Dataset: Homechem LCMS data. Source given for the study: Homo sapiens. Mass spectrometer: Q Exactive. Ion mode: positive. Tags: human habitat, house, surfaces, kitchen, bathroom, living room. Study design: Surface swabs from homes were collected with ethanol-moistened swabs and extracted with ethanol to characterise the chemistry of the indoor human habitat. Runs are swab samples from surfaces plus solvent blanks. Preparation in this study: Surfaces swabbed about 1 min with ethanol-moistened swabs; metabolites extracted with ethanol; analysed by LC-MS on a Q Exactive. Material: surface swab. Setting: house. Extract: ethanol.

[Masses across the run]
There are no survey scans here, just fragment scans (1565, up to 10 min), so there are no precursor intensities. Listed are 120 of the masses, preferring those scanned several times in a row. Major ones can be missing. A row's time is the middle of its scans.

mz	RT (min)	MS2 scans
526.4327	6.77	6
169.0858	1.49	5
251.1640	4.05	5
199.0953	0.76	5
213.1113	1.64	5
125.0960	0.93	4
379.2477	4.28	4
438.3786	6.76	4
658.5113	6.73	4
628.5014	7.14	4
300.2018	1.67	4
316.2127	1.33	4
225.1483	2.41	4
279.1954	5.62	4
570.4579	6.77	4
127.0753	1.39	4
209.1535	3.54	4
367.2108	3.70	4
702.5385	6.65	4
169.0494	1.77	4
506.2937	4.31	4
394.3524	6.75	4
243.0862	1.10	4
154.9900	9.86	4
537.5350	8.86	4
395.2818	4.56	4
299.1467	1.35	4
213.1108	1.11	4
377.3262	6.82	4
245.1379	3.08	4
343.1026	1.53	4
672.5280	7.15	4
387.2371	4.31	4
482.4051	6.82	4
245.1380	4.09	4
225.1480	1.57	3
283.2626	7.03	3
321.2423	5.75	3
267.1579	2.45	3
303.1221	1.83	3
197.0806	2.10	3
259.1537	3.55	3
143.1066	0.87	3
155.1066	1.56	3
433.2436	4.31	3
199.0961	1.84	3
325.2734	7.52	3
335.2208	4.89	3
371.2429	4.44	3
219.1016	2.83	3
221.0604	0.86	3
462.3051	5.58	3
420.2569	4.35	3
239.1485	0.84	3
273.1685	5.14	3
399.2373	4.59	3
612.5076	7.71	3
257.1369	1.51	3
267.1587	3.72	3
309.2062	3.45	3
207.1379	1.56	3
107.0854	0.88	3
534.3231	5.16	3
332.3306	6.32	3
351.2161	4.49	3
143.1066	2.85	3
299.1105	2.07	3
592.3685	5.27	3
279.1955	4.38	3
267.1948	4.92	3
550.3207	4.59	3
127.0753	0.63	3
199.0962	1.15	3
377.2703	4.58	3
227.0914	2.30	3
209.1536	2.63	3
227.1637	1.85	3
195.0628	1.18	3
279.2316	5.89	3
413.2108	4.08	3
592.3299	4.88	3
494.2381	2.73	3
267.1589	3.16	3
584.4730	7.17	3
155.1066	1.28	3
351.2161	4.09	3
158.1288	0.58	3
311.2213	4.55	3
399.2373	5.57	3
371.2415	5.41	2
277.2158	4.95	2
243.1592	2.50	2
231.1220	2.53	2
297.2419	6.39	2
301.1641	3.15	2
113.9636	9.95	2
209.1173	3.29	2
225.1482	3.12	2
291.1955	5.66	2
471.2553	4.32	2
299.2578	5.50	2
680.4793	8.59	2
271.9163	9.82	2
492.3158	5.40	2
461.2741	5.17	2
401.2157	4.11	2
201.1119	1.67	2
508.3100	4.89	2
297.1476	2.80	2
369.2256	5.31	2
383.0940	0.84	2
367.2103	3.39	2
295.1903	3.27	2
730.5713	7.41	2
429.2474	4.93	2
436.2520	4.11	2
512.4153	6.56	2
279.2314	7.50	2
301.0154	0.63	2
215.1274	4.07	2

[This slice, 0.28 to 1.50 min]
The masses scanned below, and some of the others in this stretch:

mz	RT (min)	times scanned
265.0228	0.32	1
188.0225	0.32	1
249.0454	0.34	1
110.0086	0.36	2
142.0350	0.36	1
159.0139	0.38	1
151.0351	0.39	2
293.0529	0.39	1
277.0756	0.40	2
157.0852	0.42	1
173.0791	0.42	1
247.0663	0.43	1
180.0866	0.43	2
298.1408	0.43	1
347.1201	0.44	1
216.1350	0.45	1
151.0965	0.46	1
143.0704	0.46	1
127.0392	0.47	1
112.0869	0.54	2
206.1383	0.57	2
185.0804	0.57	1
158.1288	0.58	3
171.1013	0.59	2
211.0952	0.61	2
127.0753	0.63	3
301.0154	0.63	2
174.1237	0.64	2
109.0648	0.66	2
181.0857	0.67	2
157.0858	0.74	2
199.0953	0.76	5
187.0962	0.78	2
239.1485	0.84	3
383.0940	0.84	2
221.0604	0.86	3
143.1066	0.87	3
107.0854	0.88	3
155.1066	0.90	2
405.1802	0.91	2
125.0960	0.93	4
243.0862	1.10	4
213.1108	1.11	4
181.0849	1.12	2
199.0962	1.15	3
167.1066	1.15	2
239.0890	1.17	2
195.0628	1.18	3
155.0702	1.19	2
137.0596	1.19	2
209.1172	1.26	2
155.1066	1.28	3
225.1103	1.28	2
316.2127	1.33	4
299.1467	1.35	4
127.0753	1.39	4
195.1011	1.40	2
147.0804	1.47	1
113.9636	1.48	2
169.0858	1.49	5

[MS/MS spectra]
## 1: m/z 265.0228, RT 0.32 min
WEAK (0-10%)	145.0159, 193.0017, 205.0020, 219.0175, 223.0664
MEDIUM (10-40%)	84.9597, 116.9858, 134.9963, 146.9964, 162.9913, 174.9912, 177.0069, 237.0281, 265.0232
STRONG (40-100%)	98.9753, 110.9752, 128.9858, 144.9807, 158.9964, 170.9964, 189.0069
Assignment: Reads as calcium adduct ion (CaC7H13O8+). Confidence 0.97.

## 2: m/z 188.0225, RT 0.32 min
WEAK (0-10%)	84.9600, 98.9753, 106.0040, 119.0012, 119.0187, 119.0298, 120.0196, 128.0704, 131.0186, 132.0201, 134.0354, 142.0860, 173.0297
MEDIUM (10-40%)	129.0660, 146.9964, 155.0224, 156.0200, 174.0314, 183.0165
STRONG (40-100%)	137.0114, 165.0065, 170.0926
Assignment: Reads as calcium adduct ion (CaC5H10NO4+). Confidence 0.95.

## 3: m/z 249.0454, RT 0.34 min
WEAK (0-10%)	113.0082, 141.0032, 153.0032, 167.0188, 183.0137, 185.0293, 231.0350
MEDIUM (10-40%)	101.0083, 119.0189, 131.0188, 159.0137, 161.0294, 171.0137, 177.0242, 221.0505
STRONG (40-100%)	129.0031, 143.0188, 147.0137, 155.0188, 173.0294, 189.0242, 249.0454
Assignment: Mass differences fit CO to 221.0505, C2H4O2 to 189.0242.

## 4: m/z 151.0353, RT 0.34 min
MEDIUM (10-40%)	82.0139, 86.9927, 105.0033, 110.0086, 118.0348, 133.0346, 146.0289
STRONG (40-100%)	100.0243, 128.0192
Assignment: Reads as magnesium adduct ion (MgC5H7N2O2+). Confidence 0.79.

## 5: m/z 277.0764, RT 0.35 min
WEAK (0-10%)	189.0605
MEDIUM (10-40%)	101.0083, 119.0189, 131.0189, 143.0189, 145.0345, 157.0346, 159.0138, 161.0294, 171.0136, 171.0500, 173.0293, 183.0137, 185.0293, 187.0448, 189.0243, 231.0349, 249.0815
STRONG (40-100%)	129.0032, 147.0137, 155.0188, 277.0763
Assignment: Mass differences fit CO to 249.0815, C2H6O to 231.0349, C5H8O4 to 145.0345, C6H10O4 to 131.0189.

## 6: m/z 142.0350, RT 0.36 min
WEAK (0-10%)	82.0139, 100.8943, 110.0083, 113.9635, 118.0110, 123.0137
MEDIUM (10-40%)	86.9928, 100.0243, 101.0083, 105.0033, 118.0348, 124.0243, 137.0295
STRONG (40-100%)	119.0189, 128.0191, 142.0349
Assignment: Mass differences fit H2O to 124.0243, C2H2O to 100.0243.

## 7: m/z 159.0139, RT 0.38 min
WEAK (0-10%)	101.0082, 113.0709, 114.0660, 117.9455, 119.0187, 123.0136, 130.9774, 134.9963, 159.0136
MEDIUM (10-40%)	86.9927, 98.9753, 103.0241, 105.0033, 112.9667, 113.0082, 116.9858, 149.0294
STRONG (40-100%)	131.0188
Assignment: Mass differences fit CO to 131.0188, CH2O2 to 113.0082.

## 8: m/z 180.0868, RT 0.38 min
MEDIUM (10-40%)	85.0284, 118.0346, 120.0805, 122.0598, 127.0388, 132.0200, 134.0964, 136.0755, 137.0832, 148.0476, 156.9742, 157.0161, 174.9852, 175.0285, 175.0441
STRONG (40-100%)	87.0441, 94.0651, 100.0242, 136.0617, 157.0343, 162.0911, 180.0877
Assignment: Ion formula C6H14NO5+; adduct and structure open. This scan alone may not settle the call.

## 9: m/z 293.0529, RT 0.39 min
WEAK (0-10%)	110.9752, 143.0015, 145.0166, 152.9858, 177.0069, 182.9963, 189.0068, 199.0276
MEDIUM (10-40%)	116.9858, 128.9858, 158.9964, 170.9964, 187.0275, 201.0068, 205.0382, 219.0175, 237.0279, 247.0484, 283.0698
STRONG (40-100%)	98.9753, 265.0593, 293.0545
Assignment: Reads as calcium adduct ion (CaC9H17O8+). Confidence 0.96.

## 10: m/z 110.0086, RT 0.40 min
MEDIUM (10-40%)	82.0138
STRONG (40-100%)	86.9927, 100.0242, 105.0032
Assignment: Reads as magnesium adduct ion (MgC3H4NO2+). Confidence 0.96.

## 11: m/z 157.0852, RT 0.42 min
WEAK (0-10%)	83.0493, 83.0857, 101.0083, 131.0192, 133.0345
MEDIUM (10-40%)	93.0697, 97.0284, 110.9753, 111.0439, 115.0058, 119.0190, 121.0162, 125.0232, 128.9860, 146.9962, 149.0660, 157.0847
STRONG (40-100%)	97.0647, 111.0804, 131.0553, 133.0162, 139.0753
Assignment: Mass differences fit H2O to 139.0753, CH2O2 to 111.0804, C2H4O2 to 97.0647, CH2O2 + H2O to 93.0697. Likely formula C8H12O3 ([M+H]+, ion C8H13O3+). This scan alone may not settle the call. Confidence 0.75.

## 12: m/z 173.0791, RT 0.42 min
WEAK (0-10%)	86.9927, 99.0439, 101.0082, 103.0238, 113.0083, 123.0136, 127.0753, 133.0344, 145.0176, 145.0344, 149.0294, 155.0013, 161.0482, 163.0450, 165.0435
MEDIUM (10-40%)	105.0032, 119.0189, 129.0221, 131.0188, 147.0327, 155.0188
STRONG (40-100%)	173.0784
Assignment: Low-mass fragments fit 127.0753 C7H11O2+, 99.0439 C5H7O2+.

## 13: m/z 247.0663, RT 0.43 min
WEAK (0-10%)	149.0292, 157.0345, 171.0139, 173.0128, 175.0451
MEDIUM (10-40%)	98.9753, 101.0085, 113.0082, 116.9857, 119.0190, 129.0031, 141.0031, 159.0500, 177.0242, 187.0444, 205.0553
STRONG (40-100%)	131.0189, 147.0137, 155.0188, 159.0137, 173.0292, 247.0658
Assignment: Mass differences fit C2H2O to 205.0553, C2H4O2 to 187.0444, C6H10O4 to 101.0085.

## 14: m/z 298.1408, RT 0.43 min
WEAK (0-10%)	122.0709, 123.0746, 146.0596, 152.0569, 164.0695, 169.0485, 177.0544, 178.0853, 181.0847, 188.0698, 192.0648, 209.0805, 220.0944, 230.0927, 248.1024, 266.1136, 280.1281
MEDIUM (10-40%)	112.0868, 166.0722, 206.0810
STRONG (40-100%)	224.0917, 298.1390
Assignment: Fragments: 248.1024 C12H14N3O3+, 224.0917 C11H14NO4+, 206.0810 C11H12NO3+, 188.0698 C11H10NO2+, 178.0853 C10H12NO2+, 112.0868 C5H10N3+. Tentative composition C13H20N3O5+. Confidence 0.53.

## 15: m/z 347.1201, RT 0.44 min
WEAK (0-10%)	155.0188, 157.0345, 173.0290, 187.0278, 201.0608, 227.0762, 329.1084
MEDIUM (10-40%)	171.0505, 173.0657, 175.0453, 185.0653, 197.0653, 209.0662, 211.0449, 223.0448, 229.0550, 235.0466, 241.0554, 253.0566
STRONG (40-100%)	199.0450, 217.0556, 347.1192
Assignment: Candidate ion formulas, none certain: C12H19N4O8+ 0.19.

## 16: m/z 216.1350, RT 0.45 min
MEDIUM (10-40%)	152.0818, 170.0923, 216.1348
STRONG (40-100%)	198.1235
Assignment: Mass differences fit H2O to 198.1235, C2H6O to 170.0923. Tentative composition C9H18N3O3+. This scan alone may not settle the call. Confidence 0.73.

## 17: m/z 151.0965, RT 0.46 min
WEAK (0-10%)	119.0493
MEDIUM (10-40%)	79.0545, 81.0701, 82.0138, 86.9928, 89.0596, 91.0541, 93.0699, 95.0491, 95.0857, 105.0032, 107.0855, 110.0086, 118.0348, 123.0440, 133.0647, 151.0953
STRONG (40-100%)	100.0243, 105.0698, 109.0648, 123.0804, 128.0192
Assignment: Fragment formulas: 89.0596 C4H9O2+, 79.0545 C6H7+. Tentative composition C6H15O4+. Much of the strong signal is not assigned to this ion.

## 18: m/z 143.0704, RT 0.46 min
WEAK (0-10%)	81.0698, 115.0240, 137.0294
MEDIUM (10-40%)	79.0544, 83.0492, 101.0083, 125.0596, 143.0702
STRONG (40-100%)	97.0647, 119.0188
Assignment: Mass differences fit H2O to 125.0596, CH2O2 to 97.0647, C2H4O2 to 83.0492, CH2O2 + H2O to 79.0544. Peaks explained: 125.0596 C7H9O2+, 97.0647 C6H9O+, 83.0492 C5H7O+, 81.0698 C6H9+, 79.0544 C6H7+. Likely formula C7H10O3 ([M+H]+, ion C7H11O3+). Confidence 0.71.

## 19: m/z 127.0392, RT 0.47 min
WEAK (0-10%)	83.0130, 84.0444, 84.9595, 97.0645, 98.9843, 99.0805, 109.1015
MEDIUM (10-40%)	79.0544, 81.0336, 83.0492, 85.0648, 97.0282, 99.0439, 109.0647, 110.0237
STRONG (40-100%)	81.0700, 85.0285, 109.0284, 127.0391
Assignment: Mass differences fit H2O to 109.0284, C2H2O to 85.0285, CO2 to 83.0492, CH2O2 to 81.0336. Fragment formulas: 109.0284 C6H5O2+, 99.0439 C5H7O2+, 97.0282 C5H5O2+, 85.0285 C4H5O2+, 83.0492 C5H7O+, 81.0336 C5H5O+. Ion formula C6H7O3+; adduct and structure open. Confidence 1.00.

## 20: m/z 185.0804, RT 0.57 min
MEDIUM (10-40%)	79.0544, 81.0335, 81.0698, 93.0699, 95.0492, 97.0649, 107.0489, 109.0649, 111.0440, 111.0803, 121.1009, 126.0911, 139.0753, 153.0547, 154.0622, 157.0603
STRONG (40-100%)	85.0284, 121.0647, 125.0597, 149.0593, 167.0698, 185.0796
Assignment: Fragments: 125.0597 C7H9O2+, 121.0647 C8H9O+. Ion formula C9H13O4+; adduct and structure open. Confidence 0.94.

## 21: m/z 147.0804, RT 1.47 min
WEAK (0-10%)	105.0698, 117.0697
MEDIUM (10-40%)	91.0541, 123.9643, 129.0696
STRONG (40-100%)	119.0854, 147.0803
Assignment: Assigned product ions: 129.0696 C10H9+, 119.0854 C9H11+, 91.0541 C7H7+. Ion formula C10H11O+; adduct and structure open. Confidence 1.00.

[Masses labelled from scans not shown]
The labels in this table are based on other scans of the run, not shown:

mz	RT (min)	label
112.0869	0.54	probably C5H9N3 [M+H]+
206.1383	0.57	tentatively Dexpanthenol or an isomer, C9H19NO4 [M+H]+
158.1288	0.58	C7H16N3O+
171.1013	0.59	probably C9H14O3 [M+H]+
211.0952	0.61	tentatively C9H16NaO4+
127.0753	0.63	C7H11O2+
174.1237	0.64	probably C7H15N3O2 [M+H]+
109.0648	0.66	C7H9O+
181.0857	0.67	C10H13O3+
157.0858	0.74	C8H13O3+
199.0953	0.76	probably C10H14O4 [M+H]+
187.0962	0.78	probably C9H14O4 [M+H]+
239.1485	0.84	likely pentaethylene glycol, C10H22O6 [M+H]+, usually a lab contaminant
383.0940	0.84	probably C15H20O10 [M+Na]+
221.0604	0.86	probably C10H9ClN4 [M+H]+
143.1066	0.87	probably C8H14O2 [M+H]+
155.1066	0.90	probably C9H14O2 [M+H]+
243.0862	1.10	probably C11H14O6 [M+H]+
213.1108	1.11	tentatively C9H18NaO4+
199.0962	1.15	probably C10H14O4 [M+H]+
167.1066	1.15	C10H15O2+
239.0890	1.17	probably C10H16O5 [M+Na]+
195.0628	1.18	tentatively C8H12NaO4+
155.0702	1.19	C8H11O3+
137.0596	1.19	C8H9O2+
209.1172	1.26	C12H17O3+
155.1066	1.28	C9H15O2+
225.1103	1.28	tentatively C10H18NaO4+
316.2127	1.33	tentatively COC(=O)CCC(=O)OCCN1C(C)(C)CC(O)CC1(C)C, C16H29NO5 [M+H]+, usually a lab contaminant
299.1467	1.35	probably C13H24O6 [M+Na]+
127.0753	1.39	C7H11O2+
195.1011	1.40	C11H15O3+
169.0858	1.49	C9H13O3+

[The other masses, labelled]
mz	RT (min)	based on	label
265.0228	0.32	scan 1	probably a calcium adduct ion
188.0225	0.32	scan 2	probably a calcium adduct ion
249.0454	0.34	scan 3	unlabelled
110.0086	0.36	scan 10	probably a magnesium adduct ion
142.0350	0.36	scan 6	unlabelled
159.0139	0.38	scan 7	unlabelled
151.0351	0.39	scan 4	probably a magnesium adduct ion
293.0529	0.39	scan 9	probably a calcium adduct ion
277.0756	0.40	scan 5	unlabelled
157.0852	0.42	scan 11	probably C8H12O3 [M+H]+
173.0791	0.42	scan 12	unlabelled
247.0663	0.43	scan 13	unlabelled
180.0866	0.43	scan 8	probably C6H14NO5+
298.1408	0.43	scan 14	tentatively C13H20N3O5+
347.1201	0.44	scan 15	unlabelled
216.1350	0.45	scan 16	tentatively C9H18N3O3+
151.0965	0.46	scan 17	tentatively C6H15O4+ (the spectrum may be mixed)
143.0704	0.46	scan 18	probably C7H10O3 [M+H]+
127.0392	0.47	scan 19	C6H7O3+
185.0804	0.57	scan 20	C9H13O4+
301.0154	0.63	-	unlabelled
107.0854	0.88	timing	probably [M+H-2H2O]+ of the molecule that gives 143.1066 (C8H14O2)
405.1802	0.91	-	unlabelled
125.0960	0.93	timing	probably [M+H-H2O]+ of the molecule that gives 143.1066 (C8H14O2)
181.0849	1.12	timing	probably [M+H-H2O]+ of the molecule that gives 199.0962 (C10H14O4)
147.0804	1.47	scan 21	C10H11O+
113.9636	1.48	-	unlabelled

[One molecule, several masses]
- At 0.87 min, 3 masses probably come from one molecule, C8H14O2: 143.1066 [M+H]+, 125.0960 [M+H-H2O]+ and 107.0854 [M+H-2H2O]+.
- At 1.15 min, 2 masses probably come from one molecule, C10H14O4: 199.0962 [M+H]+ and 181.0849 [M+H-H2O]+.